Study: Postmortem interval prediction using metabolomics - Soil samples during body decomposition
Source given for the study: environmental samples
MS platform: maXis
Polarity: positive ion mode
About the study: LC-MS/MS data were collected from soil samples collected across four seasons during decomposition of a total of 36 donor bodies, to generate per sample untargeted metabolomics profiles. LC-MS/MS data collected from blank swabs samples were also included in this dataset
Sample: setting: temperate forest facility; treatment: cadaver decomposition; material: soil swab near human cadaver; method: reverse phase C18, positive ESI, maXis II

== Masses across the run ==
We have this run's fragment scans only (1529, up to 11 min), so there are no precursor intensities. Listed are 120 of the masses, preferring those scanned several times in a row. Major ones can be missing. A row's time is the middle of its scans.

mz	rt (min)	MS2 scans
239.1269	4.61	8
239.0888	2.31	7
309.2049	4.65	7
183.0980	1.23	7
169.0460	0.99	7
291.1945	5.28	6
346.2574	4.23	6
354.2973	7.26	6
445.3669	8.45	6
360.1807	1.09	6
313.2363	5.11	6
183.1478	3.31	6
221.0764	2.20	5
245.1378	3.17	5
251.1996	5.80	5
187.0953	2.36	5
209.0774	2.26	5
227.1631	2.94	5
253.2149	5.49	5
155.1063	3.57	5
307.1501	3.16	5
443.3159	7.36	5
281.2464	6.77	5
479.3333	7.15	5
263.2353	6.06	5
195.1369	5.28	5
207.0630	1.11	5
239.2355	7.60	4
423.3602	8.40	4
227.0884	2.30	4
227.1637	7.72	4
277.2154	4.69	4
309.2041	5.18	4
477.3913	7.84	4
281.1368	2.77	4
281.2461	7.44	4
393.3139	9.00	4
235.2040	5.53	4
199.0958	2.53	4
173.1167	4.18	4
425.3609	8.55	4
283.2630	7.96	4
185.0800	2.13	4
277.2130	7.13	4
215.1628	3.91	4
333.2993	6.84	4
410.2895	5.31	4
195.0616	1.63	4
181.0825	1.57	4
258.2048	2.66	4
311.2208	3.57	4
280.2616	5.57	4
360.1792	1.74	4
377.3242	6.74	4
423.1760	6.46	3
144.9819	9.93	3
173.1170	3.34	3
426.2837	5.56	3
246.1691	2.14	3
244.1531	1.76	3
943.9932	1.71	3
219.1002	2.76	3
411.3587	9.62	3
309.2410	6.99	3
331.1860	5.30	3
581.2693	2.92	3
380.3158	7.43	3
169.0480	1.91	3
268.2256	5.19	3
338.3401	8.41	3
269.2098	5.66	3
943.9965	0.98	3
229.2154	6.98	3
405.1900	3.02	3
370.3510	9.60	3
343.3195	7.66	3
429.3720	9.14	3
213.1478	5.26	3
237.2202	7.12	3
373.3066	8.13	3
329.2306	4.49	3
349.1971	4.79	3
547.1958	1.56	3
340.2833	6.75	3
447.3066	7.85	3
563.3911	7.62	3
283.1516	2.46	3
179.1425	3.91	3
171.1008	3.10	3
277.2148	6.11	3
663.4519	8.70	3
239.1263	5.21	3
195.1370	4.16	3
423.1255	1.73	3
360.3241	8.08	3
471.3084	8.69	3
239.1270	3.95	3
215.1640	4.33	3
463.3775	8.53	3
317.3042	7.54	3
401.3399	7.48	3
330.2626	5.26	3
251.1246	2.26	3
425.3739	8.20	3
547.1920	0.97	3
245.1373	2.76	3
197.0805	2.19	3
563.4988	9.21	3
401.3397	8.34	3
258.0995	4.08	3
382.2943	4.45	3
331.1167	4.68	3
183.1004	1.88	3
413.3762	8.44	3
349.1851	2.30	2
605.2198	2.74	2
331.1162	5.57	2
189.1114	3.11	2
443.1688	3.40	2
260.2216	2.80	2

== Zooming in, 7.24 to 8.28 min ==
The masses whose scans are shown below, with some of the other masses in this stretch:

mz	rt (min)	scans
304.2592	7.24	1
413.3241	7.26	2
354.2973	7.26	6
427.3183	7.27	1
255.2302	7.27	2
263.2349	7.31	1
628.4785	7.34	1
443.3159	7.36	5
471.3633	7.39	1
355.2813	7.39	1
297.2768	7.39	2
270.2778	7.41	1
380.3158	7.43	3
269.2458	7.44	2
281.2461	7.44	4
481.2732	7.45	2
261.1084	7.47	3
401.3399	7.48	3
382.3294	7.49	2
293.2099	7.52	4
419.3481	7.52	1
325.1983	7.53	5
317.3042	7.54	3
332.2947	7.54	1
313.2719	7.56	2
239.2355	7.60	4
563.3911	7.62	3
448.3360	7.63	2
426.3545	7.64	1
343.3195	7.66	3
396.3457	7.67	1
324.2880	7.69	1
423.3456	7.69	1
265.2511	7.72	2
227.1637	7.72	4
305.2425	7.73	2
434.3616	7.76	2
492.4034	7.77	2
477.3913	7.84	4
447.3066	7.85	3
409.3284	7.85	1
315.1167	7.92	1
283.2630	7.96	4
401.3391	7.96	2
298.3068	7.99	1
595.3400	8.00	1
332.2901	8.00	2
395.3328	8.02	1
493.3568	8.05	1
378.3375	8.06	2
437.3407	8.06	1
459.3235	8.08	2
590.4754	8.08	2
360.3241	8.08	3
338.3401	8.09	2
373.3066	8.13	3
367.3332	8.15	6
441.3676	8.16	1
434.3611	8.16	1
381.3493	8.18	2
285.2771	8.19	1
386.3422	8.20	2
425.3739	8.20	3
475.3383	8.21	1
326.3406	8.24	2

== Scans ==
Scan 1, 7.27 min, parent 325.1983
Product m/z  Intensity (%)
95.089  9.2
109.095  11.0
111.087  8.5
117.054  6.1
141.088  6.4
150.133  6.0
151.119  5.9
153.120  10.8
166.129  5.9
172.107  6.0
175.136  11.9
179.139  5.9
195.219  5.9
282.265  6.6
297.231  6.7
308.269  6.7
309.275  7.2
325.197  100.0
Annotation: Neutral losses: C6H10O4 to 179.139. Low-mass fragments fit 117.054 C5H9O3+. Formula: undetermined. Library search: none.

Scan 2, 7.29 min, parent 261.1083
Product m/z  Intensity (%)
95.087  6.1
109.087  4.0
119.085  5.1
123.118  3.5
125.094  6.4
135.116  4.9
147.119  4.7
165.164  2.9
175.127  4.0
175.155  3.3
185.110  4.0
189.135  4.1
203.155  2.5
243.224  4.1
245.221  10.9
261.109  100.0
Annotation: Tentative composition C13H18NaO4+. Another ion of the same compound would help confirm this.

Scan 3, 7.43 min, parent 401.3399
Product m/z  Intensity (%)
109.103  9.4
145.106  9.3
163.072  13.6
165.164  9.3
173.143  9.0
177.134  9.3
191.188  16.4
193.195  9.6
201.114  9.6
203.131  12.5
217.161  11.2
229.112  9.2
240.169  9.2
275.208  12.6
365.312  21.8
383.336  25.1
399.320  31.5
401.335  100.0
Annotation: Low-mass fragments fit 165.164 C12H21+. Formula: undetermined. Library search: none.

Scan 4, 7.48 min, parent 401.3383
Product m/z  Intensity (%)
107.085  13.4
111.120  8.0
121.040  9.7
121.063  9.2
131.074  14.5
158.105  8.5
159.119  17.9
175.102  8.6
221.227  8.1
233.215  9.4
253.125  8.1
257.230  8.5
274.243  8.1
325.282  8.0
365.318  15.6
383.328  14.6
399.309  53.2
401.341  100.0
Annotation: Tentative composition C27H45O2+.

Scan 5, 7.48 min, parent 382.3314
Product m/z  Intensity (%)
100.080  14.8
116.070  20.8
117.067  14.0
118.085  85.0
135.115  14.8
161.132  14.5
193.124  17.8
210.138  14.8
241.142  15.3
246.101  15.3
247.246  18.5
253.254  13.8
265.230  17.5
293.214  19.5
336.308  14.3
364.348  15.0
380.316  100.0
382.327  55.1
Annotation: Tentative composition C23H44NO3+.

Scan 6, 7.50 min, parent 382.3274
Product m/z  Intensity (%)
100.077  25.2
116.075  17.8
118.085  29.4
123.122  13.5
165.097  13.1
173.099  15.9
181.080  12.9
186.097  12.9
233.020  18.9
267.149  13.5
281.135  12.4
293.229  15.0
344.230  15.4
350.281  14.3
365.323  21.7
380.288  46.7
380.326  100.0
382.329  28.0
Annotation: Tentative composition C23H44NO3+. This scan alone may not settle the call. Some main peaks are unassigned, so the spectrum may be mixed.

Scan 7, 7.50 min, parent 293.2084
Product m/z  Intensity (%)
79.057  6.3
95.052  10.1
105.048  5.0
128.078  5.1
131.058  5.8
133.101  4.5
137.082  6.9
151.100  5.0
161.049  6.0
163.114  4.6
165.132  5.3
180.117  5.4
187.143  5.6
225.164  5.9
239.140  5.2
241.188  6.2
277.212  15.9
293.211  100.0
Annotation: Tentative composition C18H29O3+. This scan alone may not settle the call.

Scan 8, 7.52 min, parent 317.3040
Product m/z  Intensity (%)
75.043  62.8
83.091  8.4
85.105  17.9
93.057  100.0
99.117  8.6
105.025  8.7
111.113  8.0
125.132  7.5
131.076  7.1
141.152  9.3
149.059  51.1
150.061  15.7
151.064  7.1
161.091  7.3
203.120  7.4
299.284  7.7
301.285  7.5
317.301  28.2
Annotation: Tentative composition C19H41O3+.

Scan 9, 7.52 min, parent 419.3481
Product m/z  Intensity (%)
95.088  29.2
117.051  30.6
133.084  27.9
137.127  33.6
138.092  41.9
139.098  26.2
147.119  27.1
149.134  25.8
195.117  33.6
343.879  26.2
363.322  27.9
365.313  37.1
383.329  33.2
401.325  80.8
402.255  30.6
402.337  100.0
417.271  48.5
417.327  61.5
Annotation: Neutral losses: 2 H2O to 383.329. Low-mass fragments fit 149.134 C11H17+. Formula: undetermined. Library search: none.

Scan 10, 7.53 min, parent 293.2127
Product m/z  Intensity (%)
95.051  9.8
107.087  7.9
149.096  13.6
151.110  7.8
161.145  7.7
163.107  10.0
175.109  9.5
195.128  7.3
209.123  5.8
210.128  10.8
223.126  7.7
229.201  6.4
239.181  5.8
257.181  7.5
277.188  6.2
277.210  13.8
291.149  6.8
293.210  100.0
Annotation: Tentative composition C18H29O3+. This scan alone may not settle the call.

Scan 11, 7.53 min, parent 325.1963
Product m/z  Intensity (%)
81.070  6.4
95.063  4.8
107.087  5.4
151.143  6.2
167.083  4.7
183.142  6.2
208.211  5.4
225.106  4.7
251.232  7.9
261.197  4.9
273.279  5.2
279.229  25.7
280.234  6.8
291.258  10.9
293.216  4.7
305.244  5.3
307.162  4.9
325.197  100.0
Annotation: Low-mass fragments fit 107.087 C8H11+. Formula: undetermined. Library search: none.

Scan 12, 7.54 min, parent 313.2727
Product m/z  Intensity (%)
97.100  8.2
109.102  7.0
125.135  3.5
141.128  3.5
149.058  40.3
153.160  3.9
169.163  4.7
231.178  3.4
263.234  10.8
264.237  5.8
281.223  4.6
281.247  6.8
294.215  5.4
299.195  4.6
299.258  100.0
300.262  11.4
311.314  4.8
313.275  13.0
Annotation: Tentative composition C19H37O3+.
Peaks: 97.100 C7H13+; 109.102 C8H13+; 263.234 C18H31O+; 281.247 C18H33O2+ (loss of CH4O); 299.258 C18H35O3+ (loss of CH2); 313.275 C19H37O3+ (precursor)

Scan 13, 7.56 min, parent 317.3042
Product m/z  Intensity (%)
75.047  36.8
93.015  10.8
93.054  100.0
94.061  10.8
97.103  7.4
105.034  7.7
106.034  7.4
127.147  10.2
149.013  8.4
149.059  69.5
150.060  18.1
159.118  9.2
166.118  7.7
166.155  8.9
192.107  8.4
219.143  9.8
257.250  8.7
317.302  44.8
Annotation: Tentative composition C19H41O3+.

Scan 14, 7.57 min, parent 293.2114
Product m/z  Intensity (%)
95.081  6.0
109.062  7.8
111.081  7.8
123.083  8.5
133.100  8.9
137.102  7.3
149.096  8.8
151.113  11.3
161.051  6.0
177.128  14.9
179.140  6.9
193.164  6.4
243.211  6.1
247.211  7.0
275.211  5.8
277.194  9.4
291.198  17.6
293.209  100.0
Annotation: C18H29O3+; most likely C18H28O3 as [M+H]+. No structure assigned.

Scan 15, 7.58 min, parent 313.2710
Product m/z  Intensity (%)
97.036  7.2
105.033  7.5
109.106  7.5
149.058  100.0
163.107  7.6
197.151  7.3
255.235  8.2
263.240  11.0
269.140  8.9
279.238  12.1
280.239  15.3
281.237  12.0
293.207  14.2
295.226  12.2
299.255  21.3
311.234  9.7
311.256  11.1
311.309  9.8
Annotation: Tentative composition C19H37O3+. This scan alone may not settle the call. Some main peaks are unassigned, so the spectrum may be mixed.

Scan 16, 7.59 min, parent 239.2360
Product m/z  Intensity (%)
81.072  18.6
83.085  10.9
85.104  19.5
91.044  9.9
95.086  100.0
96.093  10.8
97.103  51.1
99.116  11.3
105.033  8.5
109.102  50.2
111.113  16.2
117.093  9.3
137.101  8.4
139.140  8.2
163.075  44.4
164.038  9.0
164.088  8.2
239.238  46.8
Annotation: Composition C16H31O+; not identified further. This scan alone may not settle the call.
Peaks: 81.072 C6H9+ (loss of C10H22O); 83.085 C6H11+ (loss of C10H20O); 95.086 C7H11+ (loss of C9H20O); 99.116 C7H15+ (loss of C9H16O); 109.102 C8H13+ (loss of C8H18O); 239.238 C16H31O+ (precursor)

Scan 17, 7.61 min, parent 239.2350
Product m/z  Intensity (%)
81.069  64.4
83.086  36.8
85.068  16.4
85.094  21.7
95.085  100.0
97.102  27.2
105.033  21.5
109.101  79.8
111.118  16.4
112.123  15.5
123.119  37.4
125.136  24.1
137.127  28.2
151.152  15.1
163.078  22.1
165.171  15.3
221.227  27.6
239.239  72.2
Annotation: Tentative composition C16H31O+.
Peaks: 81.069 C6H9+ (loss of C10H22O); 83.086 C6H11+ (loss of C10H20O); 95.085 C7H11+ (loss of C9H20O); 97.102 C7H13+ (loss of C9H18O); 109.101 C8H13+ (loss of C8H18O); 111.118 C8H15+ (loss of C8H16O); 221.227 C16H29+ (loss of H2O); 239.239 C16H31O+ (precursor)

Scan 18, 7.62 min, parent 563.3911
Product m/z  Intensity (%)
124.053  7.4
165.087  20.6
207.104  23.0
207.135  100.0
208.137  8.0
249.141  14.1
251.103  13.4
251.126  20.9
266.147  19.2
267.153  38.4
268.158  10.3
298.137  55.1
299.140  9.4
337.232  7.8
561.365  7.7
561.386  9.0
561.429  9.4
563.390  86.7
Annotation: Tentative composition C31H56NaO7+.
Peaks: 165.087 C8H14NaO2+; 207.104 C12H15O3+; 207.135 C11H20NaO2+; 337.232 C18H34NaO4+; 563.390 C31H56NaO7+ (precursor)

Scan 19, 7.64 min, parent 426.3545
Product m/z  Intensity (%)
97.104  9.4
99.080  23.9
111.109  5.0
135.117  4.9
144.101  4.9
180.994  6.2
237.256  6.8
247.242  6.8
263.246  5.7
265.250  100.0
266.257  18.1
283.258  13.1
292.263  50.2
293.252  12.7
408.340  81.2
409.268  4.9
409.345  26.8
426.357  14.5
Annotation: Composition C25H48NO4+; not identified further.
Peaks: 99.080 C6H11O+; 135.117 C10H15+; 144.101 C7H14NO2+; 237.256 C17H33+ (loss of C8H15NO4); 247.242 C18H31+ (loss of C7H17NO4); 265.250 C18H33O+ (loss of C7H15NO3); 292.263 C19H34NO+ (loss of C6H14O3); 426.357 C25H48NO4+ (precursor)

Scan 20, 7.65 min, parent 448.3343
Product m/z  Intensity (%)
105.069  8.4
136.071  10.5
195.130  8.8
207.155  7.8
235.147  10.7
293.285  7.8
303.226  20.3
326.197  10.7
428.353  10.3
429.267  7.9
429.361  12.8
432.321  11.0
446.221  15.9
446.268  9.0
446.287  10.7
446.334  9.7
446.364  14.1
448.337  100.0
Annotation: Composition C25H47NNaO4+; not identified further. Another ion of the same compound would help confirm this.

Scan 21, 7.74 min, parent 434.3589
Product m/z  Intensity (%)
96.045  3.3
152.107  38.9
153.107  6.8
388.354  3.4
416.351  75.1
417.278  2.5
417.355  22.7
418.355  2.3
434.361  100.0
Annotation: Tentative composition C27H48NO3+.
Peaks: 96.045 C5H6NO+; 152.107 C9H14NO+; 388.354 C26H46NO+ (loss of CH2O2); 416.351 C27H46NO2+ (loss of H2O); 434.361 C27H48NO3+ (precursor)

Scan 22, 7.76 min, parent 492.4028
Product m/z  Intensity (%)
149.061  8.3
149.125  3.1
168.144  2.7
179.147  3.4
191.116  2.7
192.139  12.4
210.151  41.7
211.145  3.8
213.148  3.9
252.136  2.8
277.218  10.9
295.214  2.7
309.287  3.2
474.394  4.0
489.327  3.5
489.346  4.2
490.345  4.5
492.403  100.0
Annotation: Ranked ion formulas (unconfirmed): C30H54NO4+, score 0.87. If right, neutral C30H53NO4, [M+H]+. If C30H54NO4+: fragment formulas: 474.394 C30H52NO3+, 277.218 C18H29O2+, 213.148 C12H21O3+, 210.151 C12H20NO2+, 192.139 C12H18NO+, 149.061 C9H9O2+. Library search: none.

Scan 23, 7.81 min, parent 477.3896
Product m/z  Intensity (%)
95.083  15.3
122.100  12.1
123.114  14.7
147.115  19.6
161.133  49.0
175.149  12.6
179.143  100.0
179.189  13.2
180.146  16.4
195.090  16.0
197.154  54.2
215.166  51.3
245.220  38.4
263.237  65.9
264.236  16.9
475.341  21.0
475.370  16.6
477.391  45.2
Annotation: Tentative composition C30H53O4+.
Peaks: 147.115 C11H15+; 161.133 C12H17+; 175.149 C13H19+; 179.143 C12H19O+; 197.154 C12H21O2+; 215.166 C12H23O3+; 263.237 C18H31O+; 477.391 C30H53O4+ (precursor)

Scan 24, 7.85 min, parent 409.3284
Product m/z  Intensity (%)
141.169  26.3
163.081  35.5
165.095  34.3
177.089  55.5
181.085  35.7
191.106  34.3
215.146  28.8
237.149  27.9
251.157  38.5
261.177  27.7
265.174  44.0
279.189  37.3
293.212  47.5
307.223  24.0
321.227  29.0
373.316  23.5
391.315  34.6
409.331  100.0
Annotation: Formula: undetermined. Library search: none.

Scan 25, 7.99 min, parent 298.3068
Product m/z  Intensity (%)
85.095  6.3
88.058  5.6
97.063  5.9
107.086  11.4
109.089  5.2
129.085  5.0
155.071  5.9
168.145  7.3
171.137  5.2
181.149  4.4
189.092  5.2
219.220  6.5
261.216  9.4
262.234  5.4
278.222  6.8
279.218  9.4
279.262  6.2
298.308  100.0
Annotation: Tentative composition C19H40NO+. This scan alone may not settle the call.

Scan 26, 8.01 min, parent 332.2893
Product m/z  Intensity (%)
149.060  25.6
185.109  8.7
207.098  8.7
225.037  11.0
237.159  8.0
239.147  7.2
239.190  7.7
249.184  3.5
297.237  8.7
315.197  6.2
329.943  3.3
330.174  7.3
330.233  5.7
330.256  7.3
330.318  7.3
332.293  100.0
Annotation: Tentative composition C20H39NNaO+. Another ion of the same compound would help confirm this.

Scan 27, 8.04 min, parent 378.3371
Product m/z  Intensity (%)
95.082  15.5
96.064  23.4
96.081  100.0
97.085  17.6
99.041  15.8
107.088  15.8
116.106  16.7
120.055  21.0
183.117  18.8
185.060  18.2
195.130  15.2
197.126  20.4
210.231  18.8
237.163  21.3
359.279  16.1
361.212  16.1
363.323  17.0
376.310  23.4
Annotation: Ranked ion formulas (unconfirmed): C24H44NO2+, score 0.11. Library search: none.

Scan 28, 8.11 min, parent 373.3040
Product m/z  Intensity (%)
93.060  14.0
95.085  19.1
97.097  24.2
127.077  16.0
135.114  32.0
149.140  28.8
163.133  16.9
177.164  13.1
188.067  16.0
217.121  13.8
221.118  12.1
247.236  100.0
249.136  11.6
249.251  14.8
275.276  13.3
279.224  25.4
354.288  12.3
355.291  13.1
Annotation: Neutral losses: H2O to 355.291. Low-mass fragments fit 149.140 C5H17N4O+, 127.077 C7H11O2+. Ranked ion formulas (unconfirmed): C20H41N2O4+, score 0.49. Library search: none.

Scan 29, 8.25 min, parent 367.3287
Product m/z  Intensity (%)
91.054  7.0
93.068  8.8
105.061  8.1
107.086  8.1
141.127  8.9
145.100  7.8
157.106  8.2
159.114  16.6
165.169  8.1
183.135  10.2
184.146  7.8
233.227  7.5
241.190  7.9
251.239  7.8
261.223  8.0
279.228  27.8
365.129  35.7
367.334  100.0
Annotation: Low-mass fragments fit 107.086 C8H11+. Formula: undetermined. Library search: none.

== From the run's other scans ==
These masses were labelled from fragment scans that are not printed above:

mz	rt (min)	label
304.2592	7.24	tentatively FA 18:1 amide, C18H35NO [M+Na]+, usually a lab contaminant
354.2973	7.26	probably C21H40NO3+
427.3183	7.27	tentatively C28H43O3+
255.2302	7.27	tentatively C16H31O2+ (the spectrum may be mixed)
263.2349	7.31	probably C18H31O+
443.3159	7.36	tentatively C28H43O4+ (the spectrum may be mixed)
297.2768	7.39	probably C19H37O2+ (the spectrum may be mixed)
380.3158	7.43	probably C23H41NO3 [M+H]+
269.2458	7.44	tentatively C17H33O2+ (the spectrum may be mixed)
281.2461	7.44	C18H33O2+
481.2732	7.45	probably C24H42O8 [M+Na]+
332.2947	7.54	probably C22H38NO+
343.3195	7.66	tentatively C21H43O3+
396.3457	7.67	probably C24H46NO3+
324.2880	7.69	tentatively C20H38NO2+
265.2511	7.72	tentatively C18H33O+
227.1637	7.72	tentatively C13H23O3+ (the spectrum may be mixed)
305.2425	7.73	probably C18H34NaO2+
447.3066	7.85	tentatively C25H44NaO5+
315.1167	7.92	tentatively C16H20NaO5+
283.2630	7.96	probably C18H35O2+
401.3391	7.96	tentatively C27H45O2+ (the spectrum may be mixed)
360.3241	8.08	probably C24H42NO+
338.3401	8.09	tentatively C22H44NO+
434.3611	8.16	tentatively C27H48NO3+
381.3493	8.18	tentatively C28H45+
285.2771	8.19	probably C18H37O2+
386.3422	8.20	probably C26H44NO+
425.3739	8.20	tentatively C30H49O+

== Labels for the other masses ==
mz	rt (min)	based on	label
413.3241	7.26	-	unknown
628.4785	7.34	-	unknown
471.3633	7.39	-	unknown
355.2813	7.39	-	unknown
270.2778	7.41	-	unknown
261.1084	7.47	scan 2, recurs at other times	tentatively C13H18NaO4+ (perhaps background, or a peak's tail)
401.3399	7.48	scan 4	tentatively C27H45O2+
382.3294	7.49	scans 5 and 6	tentatively C23H44NO3+
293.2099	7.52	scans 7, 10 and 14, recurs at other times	probably C18H28O3 [M+H]+ (perhaps background, or a peak's tail)
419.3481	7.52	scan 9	unknown
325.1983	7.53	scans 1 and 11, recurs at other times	unknown (perhaps background, or a peak's tail)
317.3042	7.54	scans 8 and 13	tentatively C19H41O3+
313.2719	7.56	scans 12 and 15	tentatively C19H37O3+
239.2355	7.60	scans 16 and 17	probably C16H31O+
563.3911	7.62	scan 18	tentatively C31H56NaO7+
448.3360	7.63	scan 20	probably C25H47NNaO4+
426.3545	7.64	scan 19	C25H48NO4+
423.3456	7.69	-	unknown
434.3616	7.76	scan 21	tentatively C27H48NO3+
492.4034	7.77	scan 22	unknown
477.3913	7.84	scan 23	tentatively C30H53O4+
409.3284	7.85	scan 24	unknown
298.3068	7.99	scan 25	tentatively C19H40NO+
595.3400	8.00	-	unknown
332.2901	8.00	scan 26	tentatively C20H39NNaO+
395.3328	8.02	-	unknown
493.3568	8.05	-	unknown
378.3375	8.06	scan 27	unknown
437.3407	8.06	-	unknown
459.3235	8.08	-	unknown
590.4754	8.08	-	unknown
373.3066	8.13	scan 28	unknown
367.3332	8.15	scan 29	unknown
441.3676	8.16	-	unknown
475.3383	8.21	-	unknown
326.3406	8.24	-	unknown